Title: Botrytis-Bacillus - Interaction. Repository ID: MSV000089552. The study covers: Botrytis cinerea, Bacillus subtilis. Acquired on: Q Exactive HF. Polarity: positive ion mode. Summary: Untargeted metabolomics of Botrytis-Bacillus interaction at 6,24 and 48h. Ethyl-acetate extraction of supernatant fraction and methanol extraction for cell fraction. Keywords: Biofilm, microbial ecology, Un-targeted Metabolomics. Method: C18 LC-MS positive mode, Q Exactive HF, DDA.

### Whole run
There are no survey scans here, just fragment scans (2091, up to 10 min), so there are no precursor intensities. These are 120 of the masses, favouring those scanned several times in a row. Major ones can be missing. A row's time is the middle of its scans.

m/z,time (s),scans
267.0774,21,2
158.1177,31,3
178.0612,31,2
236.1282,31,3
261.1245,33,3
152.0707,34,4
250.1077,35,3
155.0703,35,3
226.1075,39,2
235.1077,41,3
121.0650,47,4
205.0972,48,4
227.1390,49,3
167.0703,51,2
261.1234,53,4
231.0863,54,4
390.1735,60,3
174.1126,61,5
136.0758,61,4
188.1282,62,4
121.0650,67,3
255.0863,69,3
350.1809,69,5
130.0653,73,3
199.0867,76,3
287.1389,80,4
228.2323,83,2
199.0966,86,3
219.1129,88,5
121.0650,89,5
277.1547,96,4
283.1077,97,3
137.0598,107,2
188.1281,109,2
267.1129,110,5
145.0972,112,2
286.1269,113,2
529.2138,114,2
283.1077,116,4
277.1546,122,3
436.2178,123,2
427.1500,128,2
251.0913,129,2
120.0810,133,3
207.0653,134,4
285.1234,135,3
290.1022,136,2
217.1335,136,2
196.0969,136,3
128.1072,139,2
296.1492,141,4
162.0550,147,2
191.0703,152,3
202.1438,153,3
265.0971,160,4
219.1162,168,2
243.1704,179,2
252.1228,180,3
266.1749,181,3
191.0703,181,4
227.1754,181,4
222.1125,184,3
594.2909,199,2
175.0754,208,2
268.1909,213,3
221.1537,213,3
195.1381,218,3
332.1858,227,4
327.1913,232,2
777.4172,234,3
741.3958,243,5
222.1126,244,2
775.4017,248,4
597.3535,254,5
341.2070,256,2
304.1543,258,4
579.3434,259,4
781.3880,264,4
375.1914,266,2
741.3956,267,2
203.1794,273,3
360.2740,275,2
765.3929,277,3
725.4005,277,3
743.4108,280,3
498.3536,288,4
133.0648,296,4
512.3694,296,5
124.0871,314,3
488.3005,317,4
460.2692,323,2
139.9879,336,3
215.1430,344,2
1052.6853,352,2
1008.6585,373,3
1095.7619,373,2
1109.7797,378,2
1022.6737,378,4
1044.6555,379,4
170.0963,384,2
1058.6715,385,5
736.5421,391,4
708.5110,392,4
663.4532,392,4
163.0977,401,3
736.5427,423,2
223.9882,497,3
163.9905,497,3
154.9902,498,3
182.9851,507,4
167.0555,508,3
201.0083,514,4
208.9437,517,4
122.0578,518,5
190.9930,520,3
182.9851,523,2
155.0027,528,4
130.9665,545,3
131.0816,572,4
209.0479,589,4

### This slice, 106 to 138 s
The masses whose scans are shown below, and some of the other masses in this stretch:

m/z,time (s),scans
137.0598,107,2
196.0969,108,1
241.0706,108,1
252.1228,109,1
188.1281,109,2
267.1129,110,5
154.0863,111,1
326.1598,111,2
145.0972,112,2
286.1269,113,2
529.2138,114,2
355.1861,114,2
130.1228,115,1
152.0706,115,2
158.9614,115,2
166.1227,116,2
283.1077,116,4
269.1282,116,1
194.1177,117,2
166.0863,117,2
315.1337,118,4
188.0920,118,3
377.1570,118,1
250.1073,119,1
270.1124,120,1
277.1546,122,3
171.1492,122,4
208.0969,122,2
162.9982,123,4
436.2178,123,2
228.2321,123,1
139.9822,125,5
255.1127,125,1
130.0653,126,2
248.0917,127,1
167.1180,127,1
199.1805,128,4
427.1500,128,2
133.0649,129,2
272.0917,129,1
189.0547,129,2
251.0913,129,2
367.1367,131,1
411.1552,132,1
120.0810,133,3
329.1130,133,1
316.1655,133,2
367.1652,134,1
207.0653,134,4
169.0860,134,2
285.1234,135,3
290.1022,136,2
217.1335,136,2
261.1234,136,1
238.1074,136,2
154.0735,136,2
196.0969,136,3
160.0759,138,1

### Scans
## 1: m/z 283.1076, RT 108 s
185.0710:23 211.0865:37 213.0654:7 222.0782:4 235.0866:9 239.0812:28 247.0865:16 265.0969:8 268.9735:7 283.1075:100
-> Ion formula C16H15N2O3+; adduct and structure open. (p = 1.00).
Annotated peaks:
185.0710: C11H9N2O+ (loss of C5H6O2)
211.0865: C13H11N2O+ (loss of C3H4O2)
213.0654: C12H9N2O2+ (loss of C4H6O)
222.0782: C14H10N2O+•
235.0866: C15H11N2O+ (loss of CH4O2)
239.0812: C14H11N2O2+ (loss of C2H4O)
247.0865: C16H11N2O+ (loss of 2 H2O)
265.0969: C16H13N2O2+ (loss of H2O)
283.1075: C16H15N2O3+ precursor

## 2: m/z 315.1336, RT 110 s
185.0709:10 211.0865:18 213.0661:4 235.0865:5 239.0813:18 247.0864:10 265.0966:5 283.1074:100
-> Likely formula C17H18N2O4 ([M+H]+, ion C17H19N2O4+). (p = 0.99).
Annotated peaks:
185.0709: C11H9N2O+
211.0865: C13H11N2O+
235.0865: C15H11N2O+
239.0813: C14H11N2O2+ (loss of C3H8O2)
247.0864: C16H11N2O+
265.0966: C16H13N2O2+
283.1074: C16H15N2O3+ (loss of CH4O)
Possible structures for C17H18N2O4 [M+H]+ (probability):
COC(CC(=O)c1nccc2c1[nH]c1ccccc12)C(O)CO (in silico), p=18%
none of these, p=82%

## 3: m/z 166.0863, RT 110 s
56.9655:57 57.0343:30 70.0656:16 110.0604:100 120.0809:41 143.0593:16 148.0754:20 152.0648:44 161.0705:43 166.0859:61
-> Likely formula C9H11NO2 ([M+H]+, ion C9H12NO2+). (p = 0.95).
Annotated peaks:
57.0343: C3H5O+
70.0656: C4H8N+ (loss of C5H4O2)
110.0604: C6H8NO+ (loss of C3H4O)
120.0809: C8H10N+ (loss of CH2O2)
148.0754: C9H10NO+ (loss of H2O)
166.0859: C9H12NO2+ precursor
Possible structures for C9H11NO2 [M+H]+ (probability):
parapropamol, CCC(=O)Nc1ccc(O)cc1, p=25%
none of these, p=75%

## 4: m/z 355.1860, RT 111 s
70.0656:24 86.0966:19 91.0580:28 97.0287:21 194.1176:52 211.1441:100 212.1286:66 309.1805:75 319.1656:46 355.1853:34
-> Likely formula C17H26N2O6 ([M+H]+, ion C17H27N2O6+). (p = 0.81).
Annotated peaks:
70.0656: C4H8N+
86.0966: C5H12N+
97.0287: C5H5O2+
194.1176: C11H16NO2+
211.1441: C11H19N2O2+
212.1286: C11H18NO3+
309.1805: C16H25N2O4+ (loss of CH2O2)
319.1656: C17H23N2O4+ (loss of 2 H2O)
355.1853: C17H27N2O6+ precursor
Possible structures for C17H26N2O6 [M+H]+ (probability):
CC(C)CC1C(=O)N2CCCC2C2(O)OC(C(=O)O)(C(C)C)C(=O)N12, p=26%
none of these, p=74%

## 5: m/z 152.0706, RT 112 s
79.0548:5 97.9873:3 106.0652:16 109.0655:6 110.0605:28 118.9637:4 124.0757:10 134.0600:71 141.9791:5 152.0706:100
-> Ion formula C8H10NO2+; adduct and structure open. (p = 1.00).
Annotated peaks:
79.0548: C6H7+ (loss of C2H3NO2)
106.0652: C7H8N+ (loss of CH2O2)
109.0655: C7H9O+ (loss of HNCO)
110.0605: C6H8NO+ (loss of C2H2O)
124.0757: C7H10NO+ (loss of CO)
134.0600: C8H8NO+ (loss of H2O)
152.0706: C8H10NO2+ precursor

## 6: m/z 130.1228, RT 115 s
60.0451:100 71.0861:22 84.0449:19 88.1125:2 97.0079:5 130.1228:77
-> Likely formula C7H15NO ([M+H]+, ion C7H16NO+). (p = 0.95).
Annotated peaks:
60.0451: C2H6NO+ (loss of C5H10)
71.0861: C5H11+ (loss of C2H5NO)
130.1228: C7H16NO+ precursor
Possible structures for C7H15NO [M+H]+ (probability):
N-(2-methylbutyl)acetamide, CCC(C)CNC(C)=O, p=11%
N-pentylacetamide, CCCCCNC(C)=O, p=9%
N-(3-Methylbutyl)acetamide, CC(=O)NCCC(C)C, p=7%
none of these, p=73%

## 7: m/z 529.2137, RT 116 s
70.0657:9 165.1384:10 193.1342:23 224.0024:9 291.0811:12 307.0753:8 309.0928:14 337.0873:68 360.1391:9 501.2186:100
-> Precursor loses CO to 501.2186. Small ions: 165.1384 C10H17N2+, 70.0657 C4H8N+. Formula: undetermined. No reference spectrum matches.

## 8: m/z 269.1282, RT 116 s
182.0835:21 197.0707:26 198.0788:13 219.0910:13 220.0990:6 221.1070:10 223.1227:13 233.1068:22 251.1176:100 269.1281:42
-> Tentatively 5-(9H-pyrido[3,4-b]indol-1-yl)pent-2-ene-1,5-diol, OCC=CCC(O)c1nccc2c1[nH]c1ccccc12 or a related isomer (C16H16N2O2, [M+H]+). (p = 0.51). Likely class: Harmala alkaloids.
Annotated peaks:
182.0835: C12H10N2+•
197.0707: C12H9N2O+ (loss of C4H8O)
198.0788: C12H10N2O+•
221.1070: C15H13N2+ (loss of CH4O2)
223.1227: C15H15N2+ (loss of CH2O2)
233.1068: C16H13N2+ (loss of 2 H2O)
251.1176: C16H15N2O+ (loss of H2O)
269.1281: C16H17N2O2+ precursor
Possible structures for C16H16N2O2 [M+H]+ (probability):
5-(9H-pyrido[3,4-b]indol-1-yl)pent-2-ene-1,5-diol, OCC=CCC(O)c1nccc2c1[nH]c1ccccc12, p=34%
C=C(CO)CC(O)c1nccc2c1[nH]c1ccccc12 (in silico), p=5%
[(2R,5S)-5-(9H-pyrido[3,4-b]indol-1-yl)oxolan-2-yl]methanol, OCC1CCC(c2nccc3c2[nH]c2ccccc23)O1, p=4%
none of these, p=57%

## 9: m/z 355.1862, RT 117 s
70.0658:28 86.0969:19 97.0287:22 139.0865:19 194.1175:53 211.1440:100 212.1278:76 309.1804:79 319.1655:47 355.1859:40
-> Likely formula C17H26N2O6 ([M+H]+, ion C17H27N2O6+). (p = 0.86).
Annotated peaks:
70.0658: C4H8N+
86.0969: C5H12N+
97.0287: C5H5O2+
139.0865: C7H11N2O+
194.1175: C11H16NO2+
211.1440: C11H19N2O2+
212.1278: C11H18NO3+
309.1804: C16H25N2O4+ (loss of CH2O2)
319.1655: C17H23N2O4+ (loss of 2 H2O)
355.1859: C17H27N2O6+ precursor
Possible structures for C17H26N2O6 [M+H]+ (probability):
CC(C)CC1C(=O)N2CCCC2C2(O)OC(C(=O)O)(C(C)C)C(=O)N12, p=48%
none of these, p=52%

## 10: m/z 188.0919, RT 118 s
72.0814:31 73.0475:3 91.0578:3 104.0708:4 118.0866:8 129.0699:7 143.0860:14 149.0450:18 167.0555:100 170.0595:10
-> Reads as siloxane background ion. (p = 0.95)

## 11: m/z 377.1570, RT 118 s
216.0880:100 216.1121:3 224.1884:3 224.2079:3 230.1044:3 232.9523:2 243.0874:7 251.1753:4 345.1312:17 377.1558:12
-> [M+H]+ of C16H20N6O5, probably COC(=O)NC(CCc1c(C)nc2n(C)c3nc[nH]c3c(=O)n12)C(=O)OC. (p = 0.73).
Annotated peaks:
243.0874: C12H11N4O2+
345.1312: C15H17N6O4+ (loss of CH4O)
377.1558: C16H21N6O5+ precursor
Possible structures for C16H20N6O5 [M+H]+ (probability):
COC(=O)NC(CCc1c(C)nc2n(C)c3nc[nH]c3c(=O)n12)C(=O)OC, p=73%
none of these, p=27%

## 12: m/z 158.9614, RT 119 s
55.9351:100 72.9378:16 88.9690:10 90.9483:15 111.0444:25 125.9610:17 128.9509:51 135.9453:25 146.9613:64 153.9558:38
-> Reads as salt cluster ion. (p = 0.80)

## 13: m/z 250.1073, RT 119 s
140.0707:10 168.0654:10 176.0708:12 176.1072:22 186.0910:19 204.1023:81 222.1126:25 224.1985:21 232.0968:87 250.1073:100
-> Ion formula C13H16NO4+; adduct and structure open. (p = 1.00).
Annotated peaks:
140.0707: C7H10NO2+
168.0654: C8H10NO3+ (loss of C5H6O)
176.0708: C10H10NO2+ (loss of C3H6O2)
176.1072: C11H14NO+ (loss of C2H2O3)
186.0910: C12H12NO+ (loss of CH2O2 + H2O)
204.1023: C12H14NO2+ (loss of CH2O2)
222.1126: C12H16NO3+ (loss of CO)
232.0968: C13H14NO3+ (loss of H2O)
250.1073: C13H16NO4+ precursor

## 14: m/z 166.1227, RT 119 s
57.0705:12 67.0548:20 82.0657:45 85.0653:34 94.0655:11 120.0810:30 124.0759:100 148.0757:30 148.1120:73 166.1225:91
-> Ion formula C10H16NO+; adduct and structure open. (p = 1.00).
Annotated peaks:
57.0705: C4H9+
67.0548: C5H7+ (loss of C5H9NO)
82.0657: C5H8N+ (loss of C5H8O)
85.0653: C5H9O+ (loss of C5H7N)
94.0655: C6H8N+ (loss of C4H8O)
120.0810: C8H10N+ (loss of C2H6O)
124.0759: C7H10NO+ (loss of C3H6)
148.1120: C10H14N+ (loss of H2O)
166.1225: C10H16NO+ precursor

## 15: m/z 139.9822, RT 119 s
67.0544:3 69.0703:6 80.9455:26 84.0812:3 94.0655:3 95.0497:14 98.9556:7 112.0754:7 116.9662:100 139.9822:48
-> Reads as inorganic or metal-containing ion. (p = 0.80)

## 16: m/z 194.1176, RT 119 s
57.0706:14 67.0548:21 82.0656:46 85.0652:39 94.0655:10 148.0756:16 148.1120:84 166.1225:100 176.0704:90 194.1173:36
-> Ion formula C11H16NO2+; adduct and structure open. (p = 0.99).
Annotated peaks:
57.0706: C4H9+
67.0548: C5H7+
82.0656: C5H8N+
85.0652: C5H9O+
94.0655: C6H8N+
148.0756: C9H10NO+ (loss of C2H6O)
148.1120: C10H14N+ (loss of CH2O2)
166.1225: C10H16NO+ (loss of CO)
194.1173: C11H16NO2+ precursor

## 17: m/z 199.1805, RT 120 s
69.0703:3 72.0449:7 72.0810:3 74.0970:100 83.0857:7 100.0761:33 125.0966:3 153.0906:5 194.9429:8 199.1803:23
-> Likely formula C11H22N2O ([M+H]+, ion C11H23N2O+). (p = 0.94). Likely class: Organic carbonic acids and derivatives.
Annotated peaks:
72.0449: C3H6NO+
74.0970: C4H12N+
83.0857: C6H11+
100.0761: C5H10NO+ (loss of C6H13N)
199.1803: C11H23N2O+ precursor
Possible structures for C11H22N2O [M+H]+ (probability):
3-cyclohexyl-1,1-diethylurea, CCN(CC)C(=O)NC1CCCCC1, p=20%
none of these, p=80%

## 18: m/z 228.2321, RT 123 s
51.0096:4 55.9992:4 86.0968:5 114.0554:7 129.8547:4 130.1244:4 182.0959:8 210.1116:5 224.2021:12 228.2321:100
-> Ion formula probably C14H30NO+. A better scan would help confirm this.

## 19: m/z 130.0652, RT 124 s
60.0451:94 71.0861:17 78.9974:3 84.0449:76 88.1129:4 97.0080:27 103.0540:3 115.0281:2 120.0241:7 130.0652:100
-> Ion formula probably C9H8N+. A better scan would help confirm this. Much of the strong signal is not assigned to this ion.

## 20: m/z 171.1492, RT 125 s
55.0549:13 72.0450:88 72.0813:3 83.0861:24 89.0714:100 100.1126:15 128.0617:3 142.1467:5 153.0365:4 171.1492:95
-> Likely formula C9H18N2O ([M+H]+, ion C9H19N2O+). (p = 0.89).
Annotated peaks:
55.0549: C4H7+
72.0450: C3H6NO+ (loss of C6H13N)
83.0861: C6H11+ (loss of C3H8N2O)
89.0714: C3H9N2O+ (loss of C6H10)
100.1126: C6H14N+ (loss of C3H5NO)
171.1492: C9H19N2O+ precursor
Possible structures for C9H18N2O [M+H]+ (probability):
3-Cyclohexyl-1,1-dimethylurea, CN(C)C(=O)NC1CCCCC1, p=28%
none of these, p=72%

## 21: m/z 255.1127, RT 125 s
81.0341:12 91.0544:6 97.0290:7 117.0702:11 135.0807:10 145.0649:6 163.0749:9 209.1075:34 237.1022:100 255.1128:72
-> Likely formula C15H14N2O2 ([M+H]+, ion C15H15N2O2+). (p = 0.85).
Annotated peaks:
81.0341: C5H5O+
91.0544: C7H7+
97.0290: C5H5O2+
117.0702: C9H9+
135.0807: C9H11O+
145.0649: C10H9O+
163.0749: C10H11O2+ (loss of C5H4N2)
209.1075: C14H13N2+ (loss of CH2O2)
237.1022: C15H13N2O+ (loss of H2O)
255.1128: C15H15N2O2+ precursor
Possible structures for C15H14N2O2 [M+H]+ (probability):
Oxopropaline G, Cc1cnc(C(=O)CCO)c2[nH]c3ccccc3c12, p=9%
O=C(O)CCCc1nccc2c1[nH]c1ccccc12 (in silico), p=6%
3-benzo[g]quinoxalin-3-ylpropane-1,2-diol, OCC(O)Cc1cnc2cc3ccccc3cc2n1, p=4%
Cc1cc(CO)[nH]c1C=C1C(=O)Nc2ccccc21, p=3%
CC(O)c1cccc2nc3c(CO)cccc3nc12 (in silico), p=3%
none of these, p=75%

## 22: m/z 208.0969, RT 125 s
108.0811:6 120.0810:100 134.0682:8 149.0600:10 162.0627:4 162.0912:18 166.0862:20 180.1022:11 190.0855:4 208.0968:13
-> Likely formula C11H13NO3 ([M+H]+, ion C11H14NO3+). (p = 0.97). Likely class: Carboxylic acids and derivatives.
Annotated peaks:
108.0811: C7H10N+
120.0810: C8H10N+ (loss of C3H4O3)
149.0600: C9H9O2+ (loss of C2H5NO)
162.0912: C10H12NO+ (loss of CH2O2)
166.0862: C9H12NO2+ (loss of C2H2O)
180.1022: C10H14NO2+ (loss of CO)
208.0968: C11H14NO3+ precursor
Possible structures for C11H13NO3 [M+H]+ (probability):
N-acetylphenylalanine, CC(=O)NC(Cc1ccccc1)C(=O)O, p=36%
none of these, p=64%

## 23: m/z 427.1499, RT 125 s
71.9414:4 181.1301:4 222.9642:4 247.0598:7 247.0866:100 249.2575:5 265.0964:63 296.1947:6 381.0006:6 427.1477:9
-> Likely formula C22H22N2O7 ([M+H]+, ion C22H23N2O7+). (p = 0.73).
Annotated peaks:
247.0598: C13H11O5+
247.0866: C16H11N2O+
427.1477: C22H23N2O7+ precursor

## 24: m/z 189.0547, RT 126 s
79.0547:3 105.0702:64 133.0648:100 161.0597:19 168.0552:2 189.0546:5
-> Ion formula C11H9O3+; adduct and structure open. (p = 1.00).
Annotated peaks:
105.0702: C8H9+ (loss of C3O3)
133.0648: C9H9O+ (loss of C2O2)
161.0597: C10H9O2+ (loss of CO)
189.0546: C11H9O3+ precursor

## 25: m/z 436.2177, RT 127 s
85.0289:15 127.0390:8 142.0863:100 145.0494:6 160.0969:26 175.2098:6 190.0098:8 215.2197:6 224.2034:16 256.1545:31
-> Ion formula C19H34NO10+; adduct and structure open. (p = 0.94).
Annotated peaks:
85.0289: C4H5O2+
127.0390: C6H7O3+
142.0863: C7H12NO2+
145.0494: C6H9O4+
160.0969: C7H14NO3+
256.1545: C13H22NO4+

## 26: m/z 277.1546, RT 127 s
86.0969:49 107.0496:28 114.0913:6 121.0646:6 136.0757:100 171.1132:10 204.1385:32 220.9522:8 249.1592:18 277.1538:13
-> C15H20N2O3, [M+H]+: Cyclo(Tyr-Leu) or an isomer (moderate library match). CC(C)CC1NC(=O)C(Cc2ccc(O)cc2)NC1=O.
Annotated peaks:
86.0969: C5H12N+
107.0496: C7H7O+
114.0913: C6H12NO+
121.0646: C8H9O+
136.0757: C8H10NO+
171.1132: C8H15N2O2+
204.1385: C13H18NO+ (loss of C2H3NO2)
249.1592: C14H21N2O2+ (loss of CO)
277.1538: C15H21N2O3+ precursor

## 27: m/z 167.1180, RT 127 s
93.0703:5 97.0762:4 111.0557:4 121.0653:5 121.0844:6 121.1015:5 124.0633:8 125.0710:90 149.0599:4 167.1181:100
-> [M+H]+ of C9H14N2O, probably 3-Isobutyl-2-methoxypyrazine, COc1nccnc1CC(C)C. (p = 0.72). Likely class: Diazines.
Annotated peaks:
93.0703: C7H9+ (loss of C2H6N2O)
97.0762: C5H9N2+ (loss of C4H6O)
111.0557: C5H7N2O+ (piece *c1nccnc1OC)
121.0653: C8H9O+ (loss of CH6N2)
125.0710: C6H9N2O+ (loss of C3H6)
167.1181: C9H15N2O+ precursor
Possible structures for C9H14N2O [M+H]+ (probability):
3-Isobutyl-2-methoxypyrazine, COc1nccnc1CC(C)C, p=72%
5-methyl-3-(2-methylpropyl)-1H-pyrazin-2-one, Cc1c[nH]c(=O)c(CC(C)C)n1, p=4%
none of these, p=24%

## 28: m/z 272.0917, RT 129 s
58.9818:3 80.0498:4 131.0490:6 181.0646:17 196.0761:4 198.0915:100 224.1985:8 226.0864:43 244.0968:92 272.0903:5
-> Ion formula C15H14NO4+; adduct and structure open. (p = 0.99).
Annotated peaks:
131.0490: C9H7O+
181.0646: C13H9O+ (loss of C2H5NO3)
198.0915: C13H12NO+ (loss of C2H2O3)
226.0864: C14H12NO2+ (loss of CH2O2)
244.0968: C14H14NO3+ (loss of CO)
272.0903: C15H14NO4+ precursor

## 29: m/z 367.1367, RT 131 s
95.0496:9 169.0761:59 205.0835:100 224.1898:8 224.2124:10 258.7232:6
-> Ion formula probably C16H24NaO8+. A better scan would help confirm this. (p = 0.80).
Annotated peaks:
95.0496: C6H7O+
205.0835: C10H14NaO3+

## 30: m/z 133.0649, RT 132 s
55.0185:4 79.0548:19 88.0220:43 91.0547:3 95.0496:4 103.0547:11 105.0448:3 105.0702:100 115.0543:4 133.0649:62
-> Ion formula C9H9O+; adduct and structure open. (p = 1.00).
Annotated peaks:
55.0185: C3H3O+ (loss of C6H6)
79.0548: C6H7+ (loss of C3H2O)
103.0547: C8H7+ (loss of CH2O)
105.0702: C8H9+ (loss of CO)
115.0543: C9H7+ (loss of H2O)
133.0649: C9H9O+ precursor

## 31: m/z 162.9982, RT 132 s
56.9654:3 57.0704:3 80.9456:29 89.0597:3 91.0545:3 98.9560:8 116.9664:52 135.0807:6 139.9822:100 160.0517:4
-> Reads as inorganic or metal-containing ion. (p = 0.80)

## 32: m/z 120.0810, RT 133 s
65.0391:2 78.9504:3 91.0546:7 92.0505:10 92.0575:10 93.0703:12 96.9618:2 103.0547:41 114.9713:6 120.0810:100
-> Ion formula C8H10N+; adduct and structure open. (p = 1.00).
Annotated peaks:
65.0391: C5H5+ (loss of C3H5N)
91.0546: C7H7+ (loss of CH3N)
92.0505: C6H6N+ (loss of C2H4)
93.0703: C7H9+ (loss of HCN)
103.0547: C8H7+ (loss of NH3)
120.0810: C8H10N+ precursor

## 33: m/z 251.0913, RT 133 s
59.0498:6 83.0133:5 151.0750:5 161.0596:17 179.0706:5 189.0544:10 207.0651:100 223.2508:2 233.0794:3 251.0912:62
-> Likely formula C13H14O5 ([M+H]+, ion C13H15O5+). (p = 0.83).
Annotated peaks:
59.0498: C3H7O+
83.0133: C4H3O2+
151.0750: C9H11O2+
161.0596: C10H9O2+ (loss of C3H6O3)
179.0706: C10H11O3+ (loss of C3H4O2)
189.0544: C11H9O3+ (loss of C2H6O2)
207.0651: C11H11O4+ (loss of C2H4O)
251.0912: C13H15O5+ precursor

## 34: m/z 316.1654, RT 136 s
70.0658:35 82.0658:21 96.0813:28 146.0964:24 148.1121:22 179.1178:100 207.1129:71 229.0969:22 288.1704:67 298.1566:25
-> Likely formula C17H21N3O3 ([M+H]+, ion C17H22N3O3+). (p = 0.75).
Annotated peaks:
70.0658: C4H8N+
82.0658: C5H8N+
96.0813: C6H10N+
146.0964: C10H12N+
148.1121: C10H14N+
179.1178: C10H15N2O+
207.1129: C11H15N2O2+
229.0969: C13H13N2O2+ (loss of C4H9NO)
288.1704: C16H22N3O2+ (loss of CO)
298.1566: C17H20N3O2+ (loss of H2O)

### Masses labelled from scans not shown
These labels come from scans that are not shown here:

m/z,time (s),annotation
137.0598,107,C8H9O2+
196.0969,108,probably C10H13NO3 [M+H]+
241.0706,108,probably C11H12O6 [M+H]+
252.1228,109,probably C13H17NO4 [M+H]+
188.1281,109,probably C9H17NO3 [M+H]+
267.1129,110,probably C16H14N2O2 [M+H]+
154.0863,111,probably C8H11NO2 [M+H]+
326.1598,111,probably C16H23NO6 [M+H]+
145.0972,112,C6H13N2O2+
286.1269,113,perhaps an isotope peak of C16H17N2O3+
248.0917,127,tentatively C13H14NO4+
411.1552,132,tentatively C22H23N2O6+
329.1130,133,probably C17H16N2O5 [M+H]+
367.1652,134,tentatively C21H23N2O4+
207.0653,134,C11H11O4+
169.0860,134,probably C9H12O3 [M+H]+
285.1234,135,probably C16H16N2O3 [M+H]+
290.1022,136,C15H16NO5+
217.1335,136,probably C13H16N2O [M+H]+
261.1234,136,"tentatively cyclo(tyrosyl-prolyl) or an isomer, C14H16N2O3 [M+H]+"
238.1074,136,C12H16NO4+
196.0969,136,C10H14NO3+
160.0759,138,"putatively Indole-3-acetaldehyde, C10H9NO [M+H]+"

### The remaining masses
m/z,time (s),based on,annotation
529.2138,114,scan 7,unknown
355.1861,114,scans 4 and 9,probably C17H26N2O6 [M+H]+
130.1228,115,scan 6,probably C7H15NO [M+H]+
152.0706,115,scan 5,C8H10NO2+
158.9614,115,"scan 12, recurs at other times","probably a salt cluster ion (perhaps background, or a peak's tail)"
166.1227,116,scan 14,C10H16NO+
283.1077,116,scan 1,C16H15N2O3+
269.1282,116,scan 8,"tentatively 5-(9H-pyrido[3,4-b]indol-1-yl)pent-2-ene-1,5-diol or an isomer, C16H16N2O2 [M+H]+"
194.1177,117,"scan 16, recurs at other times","C11H16NO2+ (perhaps background, or a peak's tail)"
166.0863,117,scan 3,probably C9H11NO2 [M+H]+
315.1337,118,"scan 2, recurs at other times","probably C17H18N2O4 [M+H]+ (perhaps background, or a peak's tail)"
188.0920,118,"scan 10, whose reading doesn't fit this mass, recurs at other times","unknown (perhaps background, or a peak's tail)"
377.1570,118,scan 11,"likely COC(=O)NC(CCc1c(C)nc2n(C)c3nc[nH]c3c(=O)n12)C(=O)OC, C16H20N6O5 [M+H]+"
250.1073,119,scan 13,C13H16NO4+
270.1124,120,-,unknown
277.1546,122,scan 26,"tentatively Cyclo(Tyr-Leu) or an isomer, C15H20N2O3 [M+H]+"
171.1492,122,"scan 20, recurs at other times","probably C9H18N2O [M+H]+ (perhaps background, or a peak's tail)"
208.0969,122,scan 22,probably C11H13NO3 [M+H]+
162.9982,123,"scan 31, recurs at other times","probably an inorganic or metal-containing ion (perhaps background, or a peak's tail)"
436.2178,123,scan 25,C19H34NO10+
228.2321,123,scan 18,tentatively C14H30NO+
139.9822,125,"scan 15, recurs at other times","probably an inorganic or metal-containing ion (perhaps background, or a peak's tail)"
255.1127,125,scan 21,probably C15H14N2O2 [M+H]+
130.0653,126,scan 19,tentatively C9H8N+ (the spectrum may be mixed)
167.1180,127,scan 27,"likely 3-Isobutyl-2-methoxypyrazine, C9H14N2O [M+H]+"
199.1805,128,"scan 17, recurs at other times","probably C11H22N2O [M+H]+ (perhaps background, or a peak's tail)"
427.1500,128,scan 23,probably C22H22N2O7 [M+H]+
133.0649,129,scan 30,C9H9O+
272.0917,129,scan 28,C15H14NO4+
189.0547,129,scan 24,C11H9O3+
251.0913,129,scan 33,probably C13H14O5 [M+H]+
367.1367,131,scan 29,tentatively C16H24NaO8+
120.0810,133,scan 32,C8H10N+
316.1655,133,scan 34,probably C17H21N3O3 [M+H]+
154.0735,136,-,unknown